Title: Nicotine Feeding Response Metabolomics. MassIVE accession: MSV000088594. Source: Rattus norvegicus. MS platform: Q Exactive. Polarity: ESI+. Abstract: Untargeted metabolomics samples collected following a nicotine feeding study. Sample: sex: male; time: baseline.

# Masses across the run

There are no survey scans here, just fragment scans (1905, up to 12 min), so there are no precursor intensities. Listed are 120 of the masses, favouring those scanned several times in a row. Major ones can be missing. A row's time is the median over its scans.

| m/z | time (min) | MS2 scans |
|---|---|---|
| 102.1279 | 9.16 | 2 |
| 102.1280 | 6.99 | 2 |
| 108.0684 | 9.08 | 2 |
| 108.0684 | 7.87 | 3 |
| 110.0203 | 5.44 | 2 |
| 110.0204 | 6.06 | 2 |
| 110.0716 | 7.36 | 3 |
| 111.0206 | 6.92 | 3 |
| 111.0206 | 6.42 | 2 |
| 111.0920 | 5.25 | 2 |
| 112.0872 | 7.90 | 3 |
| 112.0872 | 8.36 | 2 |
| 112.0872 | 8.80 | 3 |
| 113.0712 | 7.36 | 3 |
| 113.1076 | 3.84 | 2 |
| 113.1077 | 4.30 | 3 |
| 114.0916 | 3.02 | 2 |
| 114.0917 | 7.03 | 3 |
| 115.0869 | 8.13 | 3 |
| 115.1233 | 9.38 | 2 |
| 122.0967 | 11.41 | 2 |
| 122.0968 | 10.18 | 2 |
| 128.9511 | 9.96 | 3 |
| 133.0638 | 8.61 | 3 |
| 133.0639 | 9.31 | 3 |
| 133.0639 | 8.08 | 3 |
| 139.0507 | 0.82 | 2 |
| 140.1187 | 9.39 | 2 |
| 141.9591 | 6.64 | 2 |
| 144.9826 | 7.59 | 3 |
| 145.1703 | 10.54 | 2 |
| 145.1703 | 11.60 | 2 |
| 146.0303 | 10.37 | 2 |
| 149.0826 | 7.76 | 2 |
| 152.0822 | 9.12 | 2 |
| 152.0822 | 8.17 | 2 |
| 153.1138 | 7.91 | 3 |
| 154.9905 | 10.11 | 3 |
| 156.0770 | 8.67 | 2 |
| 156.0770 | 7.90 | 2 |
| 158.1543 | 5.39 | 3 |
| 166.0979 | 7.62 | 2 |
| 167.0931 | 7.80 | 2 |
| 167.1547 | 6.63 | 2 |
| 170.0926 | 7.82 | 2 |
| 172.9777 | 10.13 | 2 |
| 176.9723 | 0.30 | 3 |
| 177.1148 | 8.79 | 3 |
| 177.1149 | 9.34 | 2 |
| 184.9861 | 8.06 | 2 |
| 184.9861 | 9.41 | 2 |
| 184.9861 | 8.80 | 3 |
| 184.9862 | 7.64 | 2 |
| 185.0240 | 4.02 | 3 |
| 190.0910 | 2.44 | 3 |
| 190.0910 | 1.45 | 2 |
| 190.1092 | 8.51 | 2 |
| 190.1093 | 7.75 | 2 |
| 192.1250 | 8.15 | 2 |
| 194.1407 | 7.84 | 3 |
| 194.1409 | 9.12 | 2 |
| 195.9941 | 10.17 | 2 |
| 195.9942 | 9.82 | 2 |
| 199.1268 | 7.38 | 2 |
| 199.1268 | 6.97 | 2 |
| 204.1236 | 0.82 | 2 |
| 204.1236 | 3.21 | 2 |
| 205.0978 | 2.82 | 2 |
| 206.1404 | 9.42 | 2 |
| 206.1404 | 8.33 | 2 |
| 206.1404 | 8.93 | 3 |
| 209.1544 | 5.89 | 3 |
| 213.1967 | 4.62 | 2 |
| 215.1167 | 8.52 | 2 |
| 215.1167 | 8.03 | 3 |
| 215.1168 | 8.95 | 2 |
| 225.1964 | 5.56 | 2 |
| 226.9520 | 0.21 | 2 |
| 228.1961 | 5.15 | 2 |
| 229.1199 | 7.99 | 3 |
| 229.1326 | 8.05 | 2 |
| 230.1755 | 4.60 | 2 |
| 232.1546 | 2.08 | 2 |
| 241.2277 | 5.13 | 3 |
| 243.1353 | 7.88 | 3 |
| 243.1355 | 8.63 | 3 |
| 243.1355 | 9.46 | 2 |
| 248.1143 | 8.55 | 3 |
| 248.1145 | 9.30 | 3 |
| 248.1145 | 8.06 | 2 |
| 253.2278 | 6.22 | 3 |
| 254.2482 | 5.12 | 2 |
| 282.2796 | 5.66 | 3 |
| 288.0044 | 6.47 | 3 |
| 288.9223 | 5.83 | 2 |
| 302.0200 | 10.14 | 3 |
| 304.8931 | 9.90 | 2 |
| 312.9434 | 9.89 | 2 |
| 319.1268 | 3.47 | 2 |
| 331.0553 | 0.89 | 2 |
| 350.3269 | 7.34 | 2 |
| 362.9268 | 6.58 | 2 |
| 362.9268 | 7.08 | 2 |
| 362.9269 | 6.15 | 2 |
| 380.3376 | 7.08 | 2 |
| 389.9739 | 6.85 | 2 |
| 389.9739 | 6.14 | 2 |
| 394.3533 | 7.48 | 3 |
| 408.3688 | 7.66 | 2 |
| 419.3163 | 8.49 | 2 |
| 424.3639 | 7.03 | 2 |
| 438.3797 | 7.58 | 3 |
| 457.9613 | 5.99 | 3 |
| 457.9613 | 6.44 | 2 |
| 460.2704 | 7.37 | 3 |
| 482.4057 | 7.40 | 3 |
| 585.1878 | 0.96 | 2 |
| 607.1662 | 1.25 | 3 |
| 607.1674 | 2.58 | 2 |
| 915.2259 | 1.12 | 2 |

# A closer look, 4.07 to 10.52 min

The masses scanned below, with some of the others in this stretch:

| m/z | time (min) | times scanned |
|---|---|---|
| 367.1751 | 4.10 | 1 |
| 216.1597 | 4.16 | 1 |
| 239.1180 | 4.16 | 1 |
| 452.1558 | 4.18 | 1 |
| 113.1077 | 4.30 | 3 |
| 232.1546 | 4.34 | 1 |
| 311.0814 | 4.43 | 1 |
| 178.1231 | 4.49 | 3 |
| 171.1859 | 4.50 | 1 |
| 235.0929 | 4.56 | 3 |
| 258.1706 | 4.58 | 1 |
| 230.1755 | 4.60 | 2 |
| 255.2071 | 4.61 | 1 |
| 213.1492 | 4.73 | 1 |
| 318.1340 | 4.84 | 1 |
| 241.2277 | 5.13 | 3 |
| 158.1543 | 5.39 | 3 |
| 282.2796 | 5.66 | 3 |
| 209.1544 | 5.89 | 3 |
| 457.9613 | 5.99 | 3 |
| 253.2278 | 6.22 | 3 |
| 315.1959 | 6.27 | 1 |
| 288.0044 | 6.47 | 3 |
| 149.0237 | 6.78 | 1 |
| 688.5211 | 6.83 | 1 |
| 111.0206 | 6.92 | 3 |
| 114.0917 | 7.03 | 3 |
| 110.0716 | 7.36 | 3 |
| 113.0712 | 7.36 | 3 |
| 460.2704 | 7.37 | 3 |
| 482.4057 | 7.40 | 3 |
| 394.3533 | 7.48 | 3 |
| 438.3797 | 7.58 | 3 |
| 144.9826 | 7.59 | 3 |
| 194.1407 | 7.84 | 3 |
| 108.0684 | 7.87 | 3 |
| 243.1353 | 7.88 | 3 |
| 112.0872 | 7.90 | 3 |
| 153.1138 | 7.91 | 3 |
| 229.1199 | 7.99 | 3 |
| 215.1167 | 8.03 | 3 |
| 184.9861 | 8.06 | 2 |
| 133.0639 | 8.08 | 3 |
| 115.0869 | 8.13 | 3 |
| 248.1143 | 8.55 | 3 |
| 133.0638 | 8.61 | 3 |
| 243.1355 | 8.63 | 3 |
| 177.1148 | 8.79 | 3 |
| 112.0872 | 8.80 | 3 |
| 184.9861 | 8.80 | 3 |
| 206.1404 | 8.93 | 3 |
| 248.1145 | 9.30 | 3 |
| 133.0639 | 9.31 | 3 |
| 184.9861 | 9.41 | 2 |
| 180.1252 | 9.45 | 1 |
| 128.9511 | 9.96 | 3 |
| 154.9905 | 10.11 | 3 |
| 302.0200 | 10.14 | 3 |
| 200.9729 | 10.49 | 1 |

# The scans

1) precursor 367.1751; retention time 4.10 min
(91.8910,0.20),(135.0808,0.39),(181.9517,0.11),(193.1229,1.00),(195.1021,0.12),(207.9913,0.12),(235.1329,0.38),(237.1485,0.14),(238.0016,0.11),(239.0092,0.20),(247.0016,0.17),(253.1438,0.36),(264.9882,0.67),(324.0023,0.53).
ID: Mass differences fit C5H8O4 to 235.1329. By mass alone: 135.0808 C9H11O+.

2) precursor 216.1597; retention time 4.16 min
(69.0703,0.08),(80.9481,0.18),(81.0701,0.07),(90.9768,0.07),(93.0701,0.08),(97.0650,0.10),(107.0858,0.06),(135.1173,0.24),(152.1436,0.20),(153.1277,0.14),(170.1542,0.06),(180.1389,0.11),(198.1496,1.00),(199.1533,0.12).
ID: C11H22NO3+; most likely C11H21NO3 as [M+H]+. No structure assigned. (p = 0.97).
Structure candidates for C11H21NO3 [M+H]+, most likely first: 0.19 11-amino-11-oxoundecanoic acid, NC(=O)CCCCCCCCCC(=O)O (in silico); 0.03 11-amino-2-oxoundecanoic acid, NCCCCCCCCCC(=O)C(=O)O; 0.78 not listed

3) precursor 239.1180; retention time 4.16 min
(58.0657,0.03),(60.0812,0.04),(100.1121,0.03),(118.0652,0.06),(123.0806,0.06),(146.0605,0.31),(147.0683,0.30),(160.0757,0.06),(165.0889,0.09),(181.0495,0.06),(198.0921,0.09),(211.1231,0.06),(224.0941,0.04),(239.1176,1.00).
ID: C15H15N2O+; most likely C15H14N2O as [M+H]+. No structure assigned. (p = 0.89).
Structure candidates for C15H14N2O [M+H]+, most likely first: 0.10 1-methyl-3-(pyridin-4-ylmethyl)-3H-indol-2-one, CN1C(=O)C(Cc2ccncc2)c2ccccc21; 0.03 1-methyl-3-(pyridin-3-ylmethyl)-3H-indol-2-one, CN1C(=O)C(Cc2cccnc2)c2ccccc21; 0.87 not listed

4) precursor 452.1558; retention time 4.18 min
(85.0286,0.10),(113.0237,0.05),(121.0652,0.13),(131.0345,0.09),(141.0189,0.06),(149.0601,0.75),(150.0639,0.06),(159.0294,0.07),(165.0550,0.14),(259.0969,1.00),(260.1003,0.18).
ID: C21H26NO10+; most likely C21H22O10 as [M+NH4]+. No structure assigned. (p = 0.97).
Structure candidates for C21H22O10 [M+NH4]+, most likely first: 0.16 CC(C(=O)c1ccc(OC2OC(C(=O)O)C(O)C(O)C2O)cc1O)c1ccc(O)cc1; 0.05 O=C(CCc1ccccc1O)c1cc(O)ccc1OC1OC(C(=O)O)C(O)C(O)C1O; 0.04 O=C(CCc1ccccc1O)c1cc(OC2OC(C(=O)O)C(O)C(O)C2O)ccc1O; 0.75 not listed

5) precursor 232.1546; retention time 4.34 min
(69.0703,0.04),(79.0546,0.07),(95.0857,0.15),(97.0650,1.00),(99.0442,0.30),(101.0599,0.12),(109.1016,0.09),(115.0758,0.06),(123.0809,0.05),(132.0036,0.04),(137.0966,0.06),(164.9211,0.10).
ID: C11H22NO4+; most likely C11H18O4 as [M+NH4]+. No structure assigned. (p = 0.92)

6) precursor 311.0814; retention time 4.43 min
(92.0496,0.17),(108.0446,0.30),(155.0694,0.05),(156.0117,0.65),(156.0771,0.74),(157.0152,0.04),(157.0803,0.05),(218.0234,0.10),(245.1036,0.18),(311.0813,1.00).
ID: Sulfadimethoxine, C12H14N4O4S, [M+H]+, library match (level 2). SMILES COc1cc(NS(=O)(=O)c2ccc(N)cc2)nc(OC)n1 Could also be Sulfadoxine (COc1ncnc(NS(=O)(=O)c2ccc(N)cc2)c1OC).

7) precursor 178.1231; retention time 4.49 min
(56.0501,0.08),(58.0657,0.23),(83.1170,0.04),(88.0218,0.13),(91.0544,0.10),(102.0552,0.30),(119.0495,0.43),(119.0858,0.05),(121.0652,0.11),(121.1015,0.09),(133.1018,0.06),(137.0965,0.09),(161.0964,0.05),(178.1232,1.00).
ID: The ion is C11H16NO+. (p = 0.99).
Structure candidates for C11H16NO [M]+, most likely first: 0.08 (2-formylphenyl)methyl-trimethylazanium, C[N+](C)(C)Cc1ccccc1C=O; 0.05 [(E)-2-(4-hydroxyphenyl)ethenyl]-trimethylazanium, C[N+](C)(C)C=Cc1ccc(O)cc1; 0.87 not listed

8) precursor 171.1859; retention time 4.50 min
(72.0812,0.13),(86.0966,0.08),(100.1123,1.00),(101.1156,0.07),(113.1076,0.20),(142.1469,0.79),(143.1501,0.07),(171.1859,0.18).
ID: C10H23N2+; most likely C10H22N2 as [M+H]+. No structure assigned. (p = 0.88).
Structure candidates for C10H22N2 [M+H]+, most likely first: 0.15 N,N,N',N'-tetraethylethene-1,2-diamine, CCN(C=CN(CC)CC)CC; 0.85 not listed

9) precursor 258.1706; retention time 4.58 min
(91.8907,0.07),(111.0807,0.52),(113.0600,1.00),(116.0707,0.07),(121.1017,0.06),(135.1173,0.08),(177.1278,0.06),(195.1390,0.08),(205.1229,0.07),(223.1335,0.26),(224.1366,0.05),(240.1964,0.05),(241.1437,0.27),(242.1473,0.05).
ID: C13H24NO4+; most likely C13H20O4 as [M+NH4]+. No structure assigned. (p = 0.97) Class: Lactones.

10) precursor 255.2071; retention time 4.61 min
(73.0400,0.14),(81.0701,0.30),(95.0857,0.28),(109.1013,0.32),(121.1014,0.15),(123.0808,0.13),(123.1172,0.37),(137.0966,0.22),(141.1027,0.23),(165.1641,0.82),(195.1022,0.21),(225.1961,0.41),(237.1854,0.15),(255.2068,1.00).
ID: Best ion formula, uncertain: C14H27N2O2+. (p = 0.81)

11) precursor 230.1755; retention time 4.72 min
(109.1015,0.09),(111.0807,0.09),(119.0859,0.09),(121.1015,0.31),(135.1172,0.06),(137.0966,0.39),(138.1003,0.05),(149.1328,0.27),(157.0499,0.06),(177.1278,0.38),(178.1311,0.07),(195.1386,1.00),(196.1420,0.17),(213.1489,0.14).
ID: C12H24NO3+; most likely C12H20O3 as [M+NH4]+. No structure assigned. (p = 0.95) Class: Lactones.

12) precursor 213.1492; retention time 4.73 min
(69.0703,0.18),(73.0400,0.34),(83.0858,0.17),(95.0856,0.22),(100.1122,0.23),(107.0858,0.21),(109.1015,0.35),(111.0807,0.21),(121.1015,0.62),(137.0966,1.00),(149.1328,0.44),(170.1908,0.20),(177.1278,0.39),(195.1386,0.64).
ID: The ion is C12H21O3+. (p = 1.00)

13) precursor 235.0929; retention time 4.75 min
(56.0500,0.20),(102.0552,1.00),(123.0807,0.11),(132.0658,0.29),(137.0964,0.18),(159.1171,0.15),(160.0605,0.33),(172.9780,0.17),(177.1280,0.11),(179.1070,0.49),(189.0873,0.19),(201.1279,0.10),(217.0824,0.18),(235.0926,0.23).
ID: C8H15N2O6+; most likely C8H14N2O6 as [M+H]+. No structure assigned. (p = 0.98). Class: Carboxylic acids and derivatives.
Structure candidates for C8H14N2O6 [M+H]+, most likely first: 0.47 Ethylenediaminetriacetic acid, O=C(O)CNCCN(CC(=O)O)CC(=O)O; 0.03 CC(=NCCN(CC(=O)O)CC(=O)O)OO; 0.50 not listed

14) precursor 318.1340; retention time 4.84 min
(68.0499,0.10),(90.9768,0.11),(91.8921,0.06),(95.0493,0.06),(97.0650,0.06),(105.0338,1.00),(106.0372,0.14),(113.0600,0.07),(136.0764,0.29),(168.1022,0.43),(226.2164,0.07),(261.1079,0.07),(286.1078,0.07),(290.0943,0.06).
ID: C17H20NO5+; most likely C17H19NO5 as [M+H]+. No structure assigned. (p = 0.94).
Structure candidates for C17H19NO5 [M+H]+, most likely first: 0.42 COC(=O)C1C(OC(=O)c2ccccc2)CC2CCC1N2C=O; 0.58 not listed

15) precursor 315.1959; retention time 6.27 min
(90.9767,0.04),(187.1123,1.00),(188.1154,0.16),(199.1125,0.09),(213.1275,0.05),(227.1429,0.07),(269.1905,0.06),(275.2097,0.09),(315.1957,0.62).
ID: Tentative: 1,4a-dimethyl-9-oxo-7-propan-2-yl-3,4,10,10a-tetrahydro-2H-phenanthrene-1-carboxylic acid (C20H26O3, [M+H]+), O=C1CC2C(C)(C(=O)O)CCCC2(C)c2ccc(C(C)C)cc21, or a close isomer.

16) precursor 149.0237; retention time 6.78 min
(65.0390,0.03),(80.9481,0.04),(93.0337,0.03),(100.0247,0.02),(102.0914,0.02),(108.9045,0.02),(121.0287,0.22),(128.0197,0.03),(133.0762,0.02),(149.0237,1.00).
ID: The ion is C8H5O3+. (p = 1.00)

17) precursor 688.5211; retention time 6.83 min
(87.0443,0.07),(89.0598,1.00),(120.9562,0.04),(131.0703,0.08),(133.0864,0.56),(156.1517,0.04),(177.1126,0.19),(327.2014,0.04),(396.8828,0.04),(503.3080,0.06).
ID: C34H74NO12+; most likely C34H70O12 as [M+NH4]+. No structure assigned. (p = 0.87). Class: Organooxygen compounds.
Structure candidates for C34H70O12 [M+NH4]+, most likely first: 0.36 CCCCCCCCCCCCOCCOCCOCCOCCOCCOCCOCCOCCOCCOCCOCCO; 0.04 CCCCCCCCCCC(C)OCCOCCOCCOCCOCCOCCOCCOCCOCCOCCOCCO (in silico); 0.60 not listed

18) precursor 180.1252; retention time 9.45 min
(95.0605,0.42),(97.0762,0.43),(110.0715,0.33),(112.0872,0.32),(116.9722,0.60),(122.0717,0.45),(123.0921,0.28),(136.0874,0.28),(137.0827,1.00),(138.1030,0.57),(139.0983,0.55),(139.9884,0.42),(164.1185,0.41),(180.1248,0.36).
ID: Best ion formula, uncertain: C8H14N5+. (p = 0.58)

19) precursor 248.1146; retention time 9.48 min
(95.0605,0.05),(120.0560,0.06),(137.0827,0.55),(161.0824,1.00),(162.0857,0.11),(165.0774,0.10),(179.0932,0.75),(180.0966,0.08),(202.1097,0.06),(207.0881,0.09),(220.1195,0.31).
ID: Best ion formula, uncertain: C11H14N5O2+. (p = 0.61)

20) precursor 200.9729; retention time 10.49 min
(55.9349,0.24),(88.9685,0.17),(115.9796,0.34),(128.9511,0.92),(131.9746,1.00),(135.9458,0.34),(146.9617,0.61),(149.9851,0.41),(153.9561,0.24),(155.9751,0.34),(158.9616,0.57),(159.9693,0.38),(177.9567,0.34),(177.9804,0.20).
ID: Probably not a sample metabolite as such: iron adduct ion, FeC5H7NO4+. (p = 0.97)

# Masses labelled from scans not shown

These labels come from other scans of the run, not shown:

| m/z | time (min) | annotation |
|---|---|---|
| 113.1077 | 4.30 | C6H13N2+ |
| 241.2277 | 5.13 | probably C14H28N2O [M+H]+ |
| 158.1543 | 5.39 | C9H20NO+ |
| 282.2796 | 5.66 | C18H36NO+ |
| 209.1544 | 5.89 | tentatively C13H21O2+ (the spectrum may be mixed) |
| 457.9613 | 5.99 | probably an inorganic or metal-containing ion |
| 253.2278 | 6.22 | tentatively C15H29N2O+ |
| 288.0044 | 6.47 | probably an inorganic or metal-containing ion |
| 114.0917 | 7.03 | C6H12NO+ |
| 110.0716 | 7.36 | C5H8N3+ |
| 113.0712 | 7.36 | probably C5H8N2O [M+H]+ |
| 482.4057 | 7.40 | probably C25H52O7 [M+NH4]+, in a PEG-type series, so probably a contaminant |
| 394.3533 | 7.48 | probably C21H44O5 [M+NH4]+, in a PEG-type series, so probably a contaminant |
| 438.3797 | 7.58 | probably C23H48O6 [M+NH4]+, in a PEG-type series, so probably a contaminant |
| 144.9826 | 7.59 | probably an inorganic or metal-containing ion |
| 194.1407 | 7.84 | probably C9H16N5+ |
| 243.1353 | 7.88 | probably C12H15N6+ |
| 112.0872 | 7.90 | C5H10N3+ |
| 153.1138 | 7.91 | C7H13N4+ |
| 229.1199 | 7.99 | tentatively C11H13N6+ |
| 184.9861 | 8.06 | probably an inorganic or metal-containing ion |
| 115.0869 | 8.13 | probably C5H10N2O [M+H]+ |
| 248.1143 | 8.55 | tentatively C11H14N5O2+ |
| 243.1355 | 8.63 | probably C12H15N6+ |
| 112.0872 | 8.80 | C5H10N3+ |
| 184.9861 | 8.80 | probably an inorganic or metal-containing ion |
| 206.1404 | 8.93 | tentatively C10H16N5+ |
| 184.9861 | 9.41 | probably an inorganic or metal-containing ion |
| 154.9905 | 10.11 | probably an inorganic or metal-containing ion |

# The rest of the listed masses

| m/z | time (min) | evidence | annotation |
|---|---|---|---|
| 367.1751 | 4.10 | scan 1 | unassigned |
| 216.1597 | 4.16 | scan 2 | probably C11H21NO3 [M+H]+ |
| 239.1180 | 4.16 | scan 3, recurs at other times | probably C15H14N2O [M+H]+ (perhaps background, or a peak's tail) |
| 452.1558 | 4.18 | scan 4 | probably C21H22O10 [M+NH4]+ |
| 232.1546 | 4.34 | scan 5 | probably C11H18O4 [M+NH4]+ |
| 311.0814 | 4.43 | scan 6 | putatively Sulfadimethoxine or an isomer, C12H14N4O4S [M+H]+, often an added standard |
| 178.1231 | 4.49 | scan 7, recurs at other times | C11H16NO+ (perhaps background, or a peak's tail) |
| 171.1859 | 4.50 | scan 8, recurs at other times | probably C10H22N2 [M+H]+ (perhaps background, or a peak's tail) |
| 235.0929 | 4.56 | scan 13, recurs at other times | probably C8H14N2O6 [M+H]+ (perhaps background, or a peak's tail) |
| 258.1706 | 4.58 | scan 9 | probably C13H20O4 [M+NH4]+ |
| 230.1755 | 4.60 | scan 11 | probably C12H20O3 [M+NH4]+ |
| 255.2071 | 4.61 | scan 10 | tentatively C14H27N2O2+ |
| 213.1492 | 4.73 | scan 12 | C12H21O3+ |
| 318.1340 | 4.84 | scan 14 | probably C17H19NO5 [M+H]+ |
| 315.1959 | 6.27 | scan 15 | tentatively 1,4a-dimethyl-9-oxo-7-propan-2-yl-3,4,10,10a-tetrahydro-2H-phenanthrene-1-carboxylic acid or an isomer, C20H26O3 [M+H]+ |
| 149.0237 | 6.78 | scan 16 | C8H5O3+ |
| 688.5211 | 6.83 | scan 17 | probably C34H70O12 [M+NH4]+, in a PEG-type series, so probably a contaminant |
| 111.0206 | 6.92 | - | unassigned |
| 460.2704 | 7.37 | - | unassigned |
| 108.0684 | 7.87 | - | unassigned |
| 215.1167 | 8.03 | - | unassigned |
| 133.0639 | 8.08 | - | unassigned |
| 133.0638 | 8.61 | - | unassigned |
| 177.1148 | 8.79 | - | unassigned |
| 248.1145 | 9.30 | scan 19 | tentatively C11H14N5O2+ |
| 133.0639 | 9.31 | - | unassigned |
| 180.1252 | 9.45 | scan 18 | tentatively C8H14N5+ |
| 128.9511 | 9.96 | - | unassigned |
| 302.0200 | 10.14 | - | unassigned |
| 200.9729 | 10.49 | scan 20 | probably an iron adduct ion |